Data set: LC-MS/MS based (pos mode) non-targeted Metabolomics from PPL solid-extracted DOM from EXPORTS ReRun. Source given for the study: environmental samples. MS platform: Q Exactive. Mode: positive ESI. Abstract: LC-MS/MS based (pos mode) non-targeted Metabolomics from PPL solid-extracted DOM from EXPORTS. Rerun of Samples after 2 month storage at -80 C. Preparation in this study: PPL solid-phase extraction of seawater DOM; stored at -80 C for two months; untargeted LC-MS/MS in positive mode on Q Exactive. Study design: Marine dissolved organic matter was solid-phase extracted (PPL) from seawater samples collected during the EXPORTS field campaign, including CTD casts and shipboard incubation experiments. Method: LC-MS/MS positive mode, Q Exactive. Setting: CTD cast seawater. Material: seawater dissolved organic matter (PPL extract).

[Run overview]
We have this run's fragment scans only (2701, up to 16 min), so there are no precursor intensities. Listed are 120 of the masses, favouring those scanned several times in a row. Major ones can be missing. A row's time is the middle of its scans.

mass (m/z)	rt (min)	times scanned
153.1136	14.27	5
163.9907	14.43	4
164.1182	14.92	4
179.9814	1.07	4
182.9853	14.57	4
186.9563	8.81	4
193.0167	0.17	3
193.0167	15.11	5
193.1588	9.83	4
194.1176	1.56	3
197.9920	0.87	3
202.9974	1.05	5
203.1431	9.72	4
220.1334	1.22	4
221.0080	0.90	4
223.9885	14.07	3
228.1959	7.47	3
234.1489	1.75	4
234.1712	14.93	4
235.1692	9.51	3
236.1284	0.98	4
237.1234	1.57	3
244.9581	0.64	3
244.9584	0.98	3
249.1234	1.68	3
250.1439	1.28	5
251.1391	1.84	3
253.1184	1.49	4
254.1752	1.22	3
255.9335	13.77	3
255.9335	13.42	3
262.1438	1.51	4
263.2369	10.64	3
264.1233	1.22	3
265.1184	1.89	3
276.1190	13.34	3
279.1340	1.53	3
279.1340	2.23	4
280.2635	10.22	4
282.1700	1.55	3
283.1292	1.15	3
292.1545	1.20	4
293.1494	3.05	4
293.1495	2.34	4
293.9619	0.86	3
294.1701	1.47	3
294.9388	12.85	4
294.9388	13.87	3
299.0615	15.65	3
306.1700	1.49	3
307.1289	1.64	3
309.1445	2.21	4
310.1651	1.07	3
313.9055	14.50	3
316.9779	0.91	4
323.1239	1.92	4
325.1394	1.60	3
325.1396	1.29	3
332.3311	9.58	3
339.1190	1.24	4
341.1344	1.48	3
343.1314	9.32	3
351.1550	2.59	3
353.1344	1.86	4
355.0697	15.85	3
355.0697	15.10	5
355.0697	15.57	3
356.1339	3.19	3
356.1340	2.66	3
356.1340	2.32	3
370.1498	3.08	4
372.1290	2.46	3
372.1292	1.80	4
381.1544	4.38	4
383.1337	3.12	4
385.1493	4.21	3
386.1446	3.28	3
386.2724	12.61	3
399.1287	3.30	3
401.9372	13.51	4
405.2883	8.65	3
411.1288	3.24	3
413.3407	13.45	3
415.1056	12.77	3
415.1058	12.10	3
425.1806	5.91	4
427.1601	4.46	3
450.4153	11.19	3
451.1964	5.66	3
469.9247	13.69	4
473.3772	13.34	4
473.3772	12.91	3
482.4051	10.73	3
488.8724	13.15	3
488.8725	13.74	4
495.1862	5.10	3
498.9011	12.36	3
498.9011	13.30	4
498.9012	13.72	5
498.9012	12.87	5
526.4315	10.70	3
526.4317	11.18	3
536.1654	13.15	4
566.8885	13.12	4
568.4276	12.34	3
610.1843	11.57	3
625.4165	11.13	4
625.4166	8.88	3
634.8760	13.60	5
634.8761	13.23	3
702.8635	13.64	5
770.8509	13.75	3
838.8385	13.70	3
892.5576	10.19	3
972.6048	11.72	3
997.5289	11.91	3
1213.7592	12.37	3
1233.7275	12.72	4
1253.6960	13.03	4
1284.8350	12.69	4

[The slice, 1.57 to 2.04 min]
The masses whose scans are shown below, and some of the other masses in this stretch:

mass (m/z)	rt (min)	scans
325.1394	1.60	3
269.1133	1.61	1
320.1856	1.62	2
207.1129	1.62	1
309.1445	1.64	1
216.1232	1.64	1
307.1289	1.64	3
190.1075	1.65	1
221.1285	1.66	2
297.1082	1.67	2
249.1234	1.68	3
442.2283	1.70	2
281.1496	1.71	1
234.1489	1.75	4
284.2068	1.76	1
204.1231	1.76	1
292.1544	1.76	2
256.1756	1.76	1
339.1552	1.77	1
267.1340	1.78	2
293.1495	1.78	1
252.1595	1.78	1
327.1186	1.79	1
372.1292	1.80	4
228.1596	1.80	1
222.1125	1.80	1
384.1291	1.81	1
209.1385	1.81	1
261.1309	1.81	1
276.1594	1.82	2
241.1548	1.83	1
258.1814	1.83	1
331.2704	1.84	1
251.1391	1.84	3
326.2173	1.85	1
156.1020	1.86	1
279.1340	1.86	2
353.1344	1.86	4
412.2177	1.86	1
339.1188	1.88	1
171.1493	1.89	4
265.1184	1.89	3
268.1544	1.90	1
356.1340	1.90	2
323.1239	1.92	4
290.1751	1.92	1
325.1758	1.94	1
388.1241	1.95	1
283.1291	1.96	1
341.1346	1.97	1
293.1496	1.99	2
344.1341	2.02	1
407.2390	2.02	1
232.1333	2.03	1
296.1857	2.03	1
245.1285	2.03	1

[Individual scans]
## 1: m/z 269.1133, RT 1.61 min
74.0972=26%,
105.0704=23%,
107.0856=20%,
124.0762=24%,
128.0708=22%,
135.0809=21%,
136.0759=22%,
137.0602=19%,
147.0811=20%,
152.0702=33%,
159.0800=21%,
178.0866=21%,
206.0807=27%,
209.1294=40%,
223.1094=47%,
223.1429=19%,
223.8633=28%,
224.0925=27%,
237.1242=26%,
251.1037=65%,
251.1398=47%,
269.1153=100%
C12H17N2O5+; most likely C12H16N2O5 as [M+H]+. No structure assigned. Confidence 0.83.
Candidates for C12H16N2O5 [M+H]+, with the chance of each: NC(CC(=O)NCCc1ccc(O)c(O)c1)C(=O)O, p=42%; NC(=O)CC(NCCc1ccc(O)c(O)c1)C(=O)O, p=9%; C=CCC1(C(C)CCC(=O)O)C(=O)NC(=O)NC1=O, p=4%; NC(CC(=O)O)C(=O)NCCc1ccc(O)c(O)c1, p=3%; other, p=42%
Peak assignments: 269.1153 C12H17N2O5+ precursor; 251.1037 C12H15N2O4+ (loss of H2O); 224.0925 C11H14NO4+ (loss of CH3NO); 223.1094 C11H15N2O3+ (loss of CH2O2); 178.0866 C10H12NO2+ (loss of C2H5NO3); 159.0800 C11H11O+; 152.0702 C8H10NO2+; 147.0811 C10H11O+; 137.0602 C8H9O2+; 136.0759 C8H10NO+; 135.0809 C9H11O+; 128.0708 C6H10NO2+; 124.0762 C7H10NO+; 107.0856 C8H11+; 105.0704 C8H9+; 74.0972 C4H12N+

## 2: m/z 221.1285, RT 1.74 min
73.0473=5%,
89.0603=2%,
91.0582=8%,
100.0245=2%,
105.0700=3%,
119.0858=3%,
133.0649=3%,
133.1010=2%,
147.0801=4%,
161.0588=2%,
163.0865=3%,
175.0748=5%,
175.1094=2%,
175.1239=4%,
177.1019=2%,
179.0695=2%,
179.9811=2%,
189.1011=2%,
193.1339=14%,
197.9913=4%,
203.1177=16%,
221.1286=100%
Composition C12H17N2O2+; not identified further. Confidence 0.98.
Peak assignments: 221.1286 C12H17N2O2+ precursor; 203.1177 C12H15N2O+ (loss of H2O); 193.1339 C11H17N2O+ (loss of CO); 177.1019 C10H13N2O+ (loss of C2H4O); 175.1239 C11H15N2+ (loss of CH2O2); 163.0865 C9H11N2O+ (loss of C3H6O); 147.0801 C10H11O+ (loss of C2H6N2O); 133.1010 C10H13+ (loss of C2H4N2O2); 133.0649 C9H9O+ (loss of C3H8N2O); 119.0858 C9H11+; 105.0700 C8H9+

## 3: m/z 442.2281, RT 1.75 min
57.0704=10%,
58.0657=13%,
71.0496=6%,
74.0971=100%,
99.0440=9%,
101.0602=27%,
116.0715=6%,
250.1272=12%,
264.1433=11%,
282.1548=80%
By mass alone: 101.0602 C5H9O2+, 99.0440 C5H7O2+, 74.0971 C4H12N+, 71.0496 C4H7O+, 58.0657 C3H8N+, 57.0704 C4H9+.

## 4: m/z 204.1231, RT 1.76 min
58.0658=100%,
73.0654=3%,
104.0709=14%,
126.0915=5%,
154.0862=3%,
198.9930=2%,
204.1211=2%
Composition C9H18NO4+; not identified further. Confidence 1.00. Likely class: Carboxylic acids and derivatives.
Peak assignments: 126.0915 C7H12NO+ (loss of C2H6O3); 104.0709 C4H10NO2+; 58.0658 C3H8N+

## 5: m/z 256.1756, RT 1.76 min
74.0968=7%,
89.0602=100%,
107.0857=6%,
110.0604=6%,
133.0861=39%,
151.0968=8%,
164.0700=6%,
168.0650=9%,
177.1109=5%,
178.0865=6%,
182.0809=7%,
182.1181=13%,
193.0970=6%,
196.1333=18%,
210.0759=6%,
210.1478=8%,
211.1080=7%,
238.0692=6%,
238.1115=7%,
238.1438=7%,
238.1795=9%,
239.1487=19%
Tentatively pentaethylene glycol, OCCOCCOCCOCCOCCO (C10H22O6, [M+NH4]+). Confidence 0.56. Likely class: Organooxygen compounds.
Candidates for C10H22O6 [M+NH4]+, with the chance of each: pentaethylene glycol, OCCOCCOCCOCCOCCO, p=56%; other, p=44%
Peak assignments: 151.0968 C6H15O4+; 133.0861 C6H13O3+; 107.0857 C8H11+; 89.0602 C4H9O2+

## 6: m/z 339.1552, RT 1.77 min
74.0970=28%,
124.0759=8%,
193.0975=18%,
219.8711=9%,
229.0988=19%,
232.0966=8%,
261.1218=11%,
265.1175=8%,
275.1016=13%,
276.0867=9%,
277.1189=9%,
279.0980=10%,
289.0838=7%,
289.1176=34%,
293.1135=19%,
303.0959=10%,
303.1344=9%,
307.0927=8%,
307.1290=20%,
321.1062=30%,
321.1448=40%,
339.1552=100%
Best ion formula, uncertain: C16H23N2O6+. Confidence 0.54.
Peak assignments: 339.1552 C16H23N2O6+ precursor; 321.1448 C16H21N2O5+ (loss of H2O); 307.1290 C15H19N2O5+ (loss of CH4O); 303.1344 C16H19N2O4+ (loss of 2 H2O); 293.1135 C14H17N2O5+ (loss of C2H6O); 279.0980 C13H15N2O5+ (loss of C3H8O); 277.1189 C14H17N2O4+ (loss of C2H6O2); 276.0867 C14H14NO5+; 232.0966 C13H14NO3+; 229.0988 C13H13N2O2+; 193.0975 C10H13N2O2+; 124.0759 C7H10NO+; 74.0970 C4H12N+

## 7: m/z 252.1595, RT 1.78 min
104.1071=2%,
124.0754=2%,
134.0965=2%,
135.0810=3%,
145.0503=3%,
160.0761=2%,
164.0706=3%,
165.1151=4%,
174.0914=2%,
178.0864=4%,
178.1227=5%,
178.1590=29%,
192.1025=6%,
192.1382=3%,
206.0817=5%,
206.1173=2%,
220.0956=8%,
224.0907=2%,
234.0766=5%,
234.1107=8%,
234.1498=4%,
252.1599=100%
Best ion formula, uncertain: C14H22NO3+. Confidence 0.82.
Peak assignments: 252.1599 C14H22NO3+ precursor; 234.1498 C14H20NO2+ (loss of H2O); 206.1173 C12H16NO2+ (loss of C2H6O); 192.1382 C12H18NO+ (loss of C2H4O2); 192.1025 C11H14NO2+ (loss of C3H8O); 178.1590 C12H20N+ (loss of C2H2O3); 178.1227 C11H16NO+ (loss of C3H6O2); 178.0864 C10H12NO2+ (loss of C4H10O); 174.0914 C11H12NO+; 165.1151 C10H15NO+•; 164.0706 C9H10NO2+ (loss of C5H12O); 135.0810 C9H11O+; 134.0965 C9H12N+; 124.0754 C7H10NO+; 104.1071 C5H14NO+

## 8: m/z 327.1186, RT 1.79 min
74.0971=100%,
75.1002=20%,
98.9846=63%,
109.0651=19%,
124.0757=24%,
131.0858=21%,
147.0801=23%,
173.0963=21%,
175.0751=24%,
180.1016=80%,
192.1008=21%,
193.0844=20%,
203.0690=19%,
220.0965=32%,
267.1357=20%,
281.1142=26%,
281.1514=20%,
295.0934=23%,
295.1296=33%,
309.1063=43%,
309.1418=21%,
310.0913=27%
Best ion formula, uncertain: C14H19N2O7+. This ion alone may not settle the call. Confidence 0.84.
Peak assignments: 295.0934 C13H15N2O6+ (loss of CH4O); 281.1142 C13H17N2O5+ (loss of CH2O2); 180.1016 C10H14NO2+; 175.0751 C11H11O2+; 173.0963 C12H13O+; 147.0801 C10H11O+; 131.0858 C10H11+; 124.0757 C7H10NO+; 109.0651 C7H9O+; 74.0971 C4H12N+

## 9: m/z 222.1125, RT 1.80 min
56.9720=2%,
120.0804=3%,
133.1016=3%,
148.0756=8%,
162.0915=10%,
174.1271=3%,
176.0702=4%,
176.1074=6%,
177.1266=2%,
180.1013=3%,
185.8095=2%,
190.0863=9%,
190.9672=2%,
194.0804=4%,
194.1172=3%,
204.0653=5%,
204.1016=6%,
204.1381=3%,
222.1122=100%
Composition C12H16NO3+; not identified further. Confidence 0.97.
Peak assignments: 222.1122 C12H16NO3+ precursor; 204.1016 C12H14NO2+ (loss of H2O); 194.1172 C11H16NO2+ (loss of CO); 190.0863 C11H12NO2+ (loss of CH4O); 176.1074 C11H14NO+ (loss of CH2O2); 176.0702 C10H10NO2+ (loss of C2H6O); 162.0915 C10H12NO+ (loss of C2H4O2); 148.0756 C9H10NO+ (loss of C3H6O2); 133.1016 C10H13+ (loss of C2H3NO3); 120.0804 C8H10N+

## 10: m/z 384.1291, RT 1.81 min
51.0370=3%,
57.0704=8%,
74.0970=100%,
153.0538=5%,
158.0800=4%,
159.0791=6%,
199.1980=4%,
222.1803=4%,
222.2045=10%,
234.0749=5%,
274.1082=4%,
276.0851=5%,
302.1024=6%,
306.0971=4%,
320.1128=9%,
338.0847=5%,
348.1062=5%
Best ion formula, uncertain: C17H22NO9+. A better scan would help confirm this. Confidence 0.85.
Peak assignments: 302.1024 C16H16NO5+; 274.1082 C15H16NO4+; 74.0970 C4H12N+; 57.0704 C4H9+

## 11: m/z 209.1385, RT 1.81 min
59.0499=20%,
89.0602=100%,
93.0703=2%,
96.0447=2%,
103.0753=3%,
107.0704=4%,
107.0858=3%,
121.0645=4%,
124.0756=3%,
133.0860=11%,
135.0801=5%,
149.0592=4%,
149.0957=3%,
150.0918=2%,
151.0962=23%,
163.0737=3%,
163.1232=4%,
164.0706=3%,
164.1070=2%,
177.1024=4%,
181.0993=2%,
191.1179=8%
C9H21O5+; most likely C9H20O5 as [M+H]+. No structure assigned. Confidence 0.98. Likely class: Organooxygen compounds.
Candidates for C9H20O5 [M+H]+, with the chance of each: 2-[2-[2-(2-hydroxyethoxy)ethoxy]ethoxy]propan-1-ol, CC(CO)OCCOCCOCCO (in silico), p=5%; 1-[2-[2-(2-hydroxyethoxy)ethoxy]ethoxy]propan-1-ol, CCC(O)OCCOCCOCCO, p=5%; 3-[2-[2-(2-hydroxyethoxy)ethoxy]ethoxy]propan-1-ol, OCCCOCCOCCOCCO (in silico), p=3%; other, p=87%
Peak assignments: 151.0962 C6H15O4+ (loss of C3H6O); 133.0860 C6H13O3+ (loss of C3H8O2); 89.0602 C4H9O2+; 59.0499 C3H7O+

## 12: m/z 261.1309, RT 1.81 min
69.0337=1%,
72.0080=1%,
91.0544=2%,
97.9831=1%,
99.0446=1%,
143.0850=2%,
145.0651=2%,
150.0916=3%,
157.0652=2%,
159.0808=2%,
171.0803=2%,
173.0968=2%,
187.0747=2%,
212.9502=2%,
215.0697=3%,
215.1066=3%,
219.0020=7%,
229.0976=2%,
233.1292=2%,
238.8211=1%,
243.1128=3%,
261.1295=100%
Elutes with scan 5, and the two masses fit one molecule, C10H22O6, as [M+NH4]+ there and [M+Na]+ here. Without that clue: By mass alone: 150.0916 C9H12NO+, 91.0544 C7H7+, 72.0080 C2H2NO2+, 69.0337 C4H5O+. Possible markers: 91.0544 (benzyl or tropylium).

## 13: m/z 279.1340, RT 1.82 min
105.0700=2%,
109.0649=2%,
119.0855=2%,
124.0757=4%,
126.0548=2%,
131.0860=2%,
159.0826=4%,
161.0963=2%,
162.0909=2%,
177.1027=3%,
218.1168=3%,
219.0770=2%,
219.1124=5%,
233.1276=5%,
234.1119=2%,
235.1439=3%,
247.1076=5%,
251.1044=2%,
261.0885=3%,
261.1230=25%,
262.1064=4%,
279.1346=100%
Best ion formula, uncertain: C14H19N2O4+.

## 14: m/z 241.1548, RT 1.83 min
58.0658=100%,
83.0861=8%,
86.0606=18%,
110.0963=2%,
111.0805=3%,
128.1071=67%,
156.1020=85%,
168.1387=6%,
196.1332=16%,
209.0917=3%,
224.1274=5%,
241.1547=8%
C12H21N2O3+; most likely C12H20N2O3 as [M+H]+. No structure assigned. Confidence 0.77.
Peak assignments: 241.1547 C12H21N2O3+ precursor; 196.1332 C11H18NO2+ (loss of CH3NO); 168.1387 C10H18NO+ (loss of C2H3NO2); 156.1020 C8H14NO2+ (loss of C4H7NO); 128.1071 C7H14NO+; 86.0606 C4H8NO+; 83.0861 C6H11+; 58.0658 C3H8N+

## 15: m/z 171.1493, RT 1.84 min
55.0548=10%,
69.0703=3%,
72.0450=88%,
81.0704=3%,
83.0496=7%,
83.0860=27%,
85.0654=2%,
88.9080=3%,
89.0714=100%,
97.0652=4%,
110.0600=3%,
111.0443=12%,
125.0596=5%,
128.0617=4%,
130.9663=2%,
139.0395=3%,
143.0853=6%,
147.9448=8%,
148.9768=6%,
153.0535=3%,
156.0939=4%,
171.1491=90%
C9H19N2O+; most likely C9H18N2O as [M+H]+. No structure assigned. Confidence 0.87.
Candidates for C9H18N2O [M+H]+, with the chance of each: 3-Cyclohexyl-1,1-dimethylurea, CN(C)C(=O)NC1CCCCC1, p=14%; other, p=86%
Peak assignments: 171.1491 C9H19N2O+ precursor; 89.0714 C3H9N2O+ (loss of C6H10); 83.0860 C6H11+ (loss of C3H8N2O); 83.0496 C5H7O+ (loss of C4H12N2); 72.0450 C3H6NO+ (loss of C6H13N); 55.0548 C4H7+

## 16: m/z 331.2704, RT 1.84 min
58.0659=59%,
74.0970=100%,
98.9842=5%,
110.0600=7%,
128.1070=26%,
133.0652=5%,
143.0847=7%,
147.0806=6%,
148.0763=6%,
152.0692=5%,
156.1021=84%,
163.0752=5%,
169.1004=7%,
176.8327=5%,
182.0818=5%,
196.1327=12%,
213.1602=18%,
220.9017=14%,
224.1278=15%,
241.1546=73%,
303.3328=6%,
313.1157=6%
Best ion formula, uncertain: C16H35N4O3+. This ion alone may not settle the call. Confidence 0.69.
Peak assignments: 213.1602 C11H21N2O2+; 182.0818 C9H12NO3+; 163.0752 C10H11O2+; 156.1021 C8H14NO2+; 148.0763 C9H10NO+; 147.0806 C10H11O+; 133.0652 C9H9O+; 128.1070 C7H14NO+; 110.0600 C6H8NO+; 74.0970 C4H12N+; 58.0659 C3H8N+

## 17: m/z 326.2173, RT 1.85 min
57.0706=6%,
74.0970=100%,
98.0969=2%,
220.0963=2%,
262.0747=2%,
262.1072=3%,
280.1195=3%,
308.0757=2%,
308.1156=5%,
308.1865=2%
By mass alone: 74.0970 C4H12N+. Ranked ion formulas (unconfirmed): C14H32NO7+, score 0.30.

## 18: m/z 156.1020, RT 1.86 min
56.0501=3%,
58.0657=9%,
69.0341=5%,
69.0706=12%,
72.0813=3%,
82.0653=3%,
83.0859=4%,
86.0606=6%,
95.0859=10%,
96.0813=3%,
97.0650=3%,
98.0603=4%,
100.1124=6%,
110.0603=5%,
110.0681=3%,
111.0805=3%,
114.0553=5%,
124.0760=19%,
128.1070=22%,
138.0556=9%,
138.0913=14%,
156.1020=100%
Composition C8H14NO2+; not identified further. Confidence 0.99.
Peak assignments: 156.1020 C8H14NO2+ precursor; 138.0913 C8H12NO+ (loss of H2O); 128.1070 C7H14NO+ (loss of CO); 124.0760 C7H10NO+ (loss of CH4O); 114.0553 C5H8NO2+ (loss of C3H6); 111.0805 C7H11O+ (loss of CH3NO); 110.0603 C6H8NO+ (loss of C2H6O); 100.1124 C6H14N+ (loss of C2O2); 98.0603 C5H8NO+ (loss of C3H6O); 97.0650 C6H9O+ (loss of C2H5NO); 96.0813 C6H10N+ (loss of C2H4O2); 95.0859 C7H11+ (loss of CH3NO2); 86.0606 C4H8NO+ (loss of C4H6O); 83.0859 C6H11+ (loss of C2H3NO2); 82.0653 C5H8N+ (loss of C3H6O2); 72.0813 C4H10N+ (loss of C4H4O2); 69.0706 C5H9+ (loss of C3H5NO2); 69.0341 C4H5O+ (loss of C4H9NO); 58.0657 C3H8N+ (loss of C5H6O2); 56.0501 C3H6N+

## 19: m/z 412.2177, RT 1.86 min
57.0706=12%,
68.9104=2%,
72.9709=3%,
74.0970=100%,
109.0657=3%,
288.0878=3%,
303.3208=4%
By mass alone: 74.0970 C4H12N+. Ranked ion formulas (unconfirmed): C17H34NO10+, score 0.28.

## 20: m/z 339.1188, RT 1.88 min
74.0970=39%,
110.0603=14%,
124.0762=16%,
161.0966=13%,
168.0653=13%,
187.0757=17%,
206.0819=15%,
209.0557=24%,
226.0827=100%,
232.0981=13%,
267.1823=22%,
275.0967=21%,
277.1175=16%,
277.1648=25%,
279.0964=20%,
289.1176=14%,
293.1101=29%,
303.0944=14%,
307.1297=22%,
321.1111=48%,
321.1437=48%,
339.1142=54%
Composition C15H19N2O7+; not identified further. A better scan would help confirm this.

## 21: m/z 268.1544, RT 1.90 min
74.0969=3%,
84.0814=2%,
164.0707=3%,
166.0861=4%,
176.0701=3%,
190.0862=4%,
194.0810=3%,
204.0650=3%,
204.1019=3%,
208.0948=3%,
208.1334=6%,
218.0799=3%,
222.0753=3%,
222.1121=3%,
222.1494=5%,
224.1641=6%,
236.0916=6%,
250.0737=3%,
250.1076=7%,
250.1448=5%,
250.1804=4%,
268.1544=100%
Composition C14H22NO4+; not identified further. Confidence 0.99.
Peak assignments: 268.1544 C14H22NO4+ precursor; 250.1448 C14H20NO3+ (loss of H2O); 222.1494 C13H20NO2+ (loss of CH2O2); 208.1334 C12H18NO2+ (loss of C2H4O2); 204.1019 C12H14NO2+; 194.0810 C10H12NO3+ (loss of C4H10O); 190.0862 C11H12NO2+; 166.0861 C9H12NO2+; 164.0707 C9H10NO2+; 84.0814 C5H10N+; 74.0969 C4H12N+

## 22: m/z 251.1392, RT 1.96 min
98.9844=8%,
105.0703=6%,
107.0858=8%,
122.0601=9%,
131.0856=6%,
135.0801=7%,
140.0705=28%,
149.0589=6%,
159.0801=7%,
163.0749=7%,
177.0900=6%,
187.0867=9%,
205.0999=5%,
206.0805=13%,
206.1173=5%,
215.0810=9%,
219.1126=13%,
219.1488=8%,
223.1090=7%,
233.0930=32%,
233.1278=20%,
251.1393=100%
Composition C13H19N2O3+; not identified further. Confidence 0.99.
Peak assignments: 251.1393 C13H19N2O3+ precursor; 223.1090 C11H15N2O3+ (loss of C2H4); 219.1126 C12H15N2O2+ (loss of CH4O); 206.1173 C12H16NO2+ (loss of CH3NO); 187.0867 C11H11N2O+; 159.0801 C11H11O+ (loss of C2H8N2O2); 140.0705 C7H10NO2+; 135.0801 C9H11O+; 131.0856 C10H11+; 122.0601 C7H8NO+; 107.0858 C8H11+; 105.0703 C8H9+

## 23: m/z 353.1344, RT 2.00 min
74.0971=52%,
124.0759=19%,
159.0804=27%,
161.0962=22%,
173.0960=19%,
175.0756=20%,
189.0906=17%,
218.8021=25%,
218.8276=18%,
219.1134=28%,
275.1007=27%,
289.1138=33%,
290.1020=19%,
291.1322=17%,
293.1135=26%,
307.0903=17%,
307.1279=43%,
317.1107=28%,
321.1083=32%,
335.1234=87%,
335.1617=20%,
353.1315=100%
Best ion formula, uncertain: C16H21N2O7+. This ion alone may not settle the call. Confidence 0.74.
Peak assignments: 353.1315 C16H21N2O7+ precursor; 321.1083 C15H17N2O6+ (loss of CH4O); 293.1135 C14H17N2O5+ (loss of C2H4O2); 275.1007 C11H17NO7+•; 219.1134 C12H15N2O2+; 175.0756 C11H11O2+; 173.0960 C12H13O+; 161.0962 C11H13O+; 159.0804 C11H11O+; 124.0759 C7H10NO+; 74.0971 C4H12N+

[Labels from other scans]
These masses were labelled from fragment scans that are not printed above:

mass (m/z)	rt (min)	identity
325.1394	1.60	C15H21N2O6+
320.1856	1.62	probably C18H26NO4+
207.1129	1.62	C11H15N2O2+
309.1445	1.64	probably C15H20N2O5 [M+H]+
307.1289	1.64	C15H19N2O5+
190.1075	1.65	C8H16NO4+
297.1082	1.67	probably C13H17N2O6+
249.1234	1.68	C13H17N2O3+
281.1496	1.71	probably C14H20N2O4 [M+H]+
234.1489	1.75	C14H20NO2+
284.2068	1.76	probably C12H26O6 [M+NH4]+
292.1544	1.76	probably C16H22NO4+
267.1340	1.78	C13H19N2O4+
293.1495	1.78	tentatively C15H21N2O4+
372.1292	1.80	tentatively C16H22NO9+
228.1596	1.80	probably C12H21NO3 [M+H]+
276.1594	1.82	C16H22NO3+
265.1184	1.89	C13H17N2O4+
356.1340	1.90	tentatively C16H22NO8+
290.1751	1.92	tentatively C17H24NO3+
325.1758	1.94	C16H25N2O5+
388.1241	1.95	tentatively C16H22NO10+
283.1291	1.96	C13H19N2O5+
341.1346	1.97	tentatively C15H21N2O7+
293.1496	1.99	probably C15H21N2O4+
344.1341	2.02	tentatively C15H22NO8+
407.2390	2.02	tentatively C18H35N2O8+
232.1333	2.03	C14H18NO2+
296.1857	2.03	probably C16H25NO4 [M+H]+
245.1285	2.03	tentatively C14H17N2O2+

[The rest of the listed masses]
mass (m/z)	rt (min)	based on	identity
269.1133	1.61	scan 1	probably C12H16N2O5 [M+H]+
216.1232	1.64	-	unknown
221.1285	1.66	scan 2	C12H17N2O2+
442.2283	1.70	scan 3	unknown
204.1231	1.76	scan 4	C9H18NO4+
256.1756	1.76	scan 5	tentatively pentaethylene glycol, C10H22O6 [M+NH4]+, usually a lab contaminant
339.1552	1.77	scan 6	tentatively C16H23N2O6+
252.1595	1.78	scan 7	tentatively C14H22NO3+
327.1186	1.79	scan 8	tentatively C14H19N2O7+
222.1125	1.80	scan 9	C12H16NO3+
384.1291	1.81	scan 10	tentatively C17H22NO9+
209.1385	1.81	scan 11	probably C9H20O5 [M+H]+
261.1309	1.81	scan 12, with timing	probably [M+Na]+ of the molecule that gives 256.1756 (tentatively pentaethylene glycol), usually a lab contaminant
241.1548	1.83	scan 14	probably C12H20N2O3 [M+H]+
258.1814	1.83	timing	probably [M+NH4]+ of the molecule that gives 241.1548 (C12H20N2O3)
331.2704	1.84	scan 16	tentatively C16H35N4O3+
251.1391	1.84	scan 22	C13H19N2O3+
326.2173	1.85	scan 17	unknown
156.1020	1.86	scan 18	C8H14NO2+
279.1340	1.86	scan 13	tentatively C14H19N2O4+
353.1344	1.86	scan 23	tentatively C16H21N2O7+
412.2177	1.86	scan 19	unknown
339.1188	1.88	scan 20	probably C15H19N2O7+
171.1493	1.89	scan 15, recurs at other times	probably C9H18N2O [M+H]+ (perhaps background, or a peak's tail)
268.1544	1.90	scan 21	C14H22NO4+
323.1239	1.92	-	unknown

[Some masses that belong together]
- At 1.76 min, 2 masses probably come from one molecule, tentatively pentaethylene glycol (C10H22O6), usually a lab contaminant: 256.1756 [M+NH4]+ and 261.1309 [M+Na]+.
- At 1.83 min, 2 masses probably come from one molecule, C12H20N2O3: 241.1548 [M+H]+ and 258.1814 [M+NH4]+.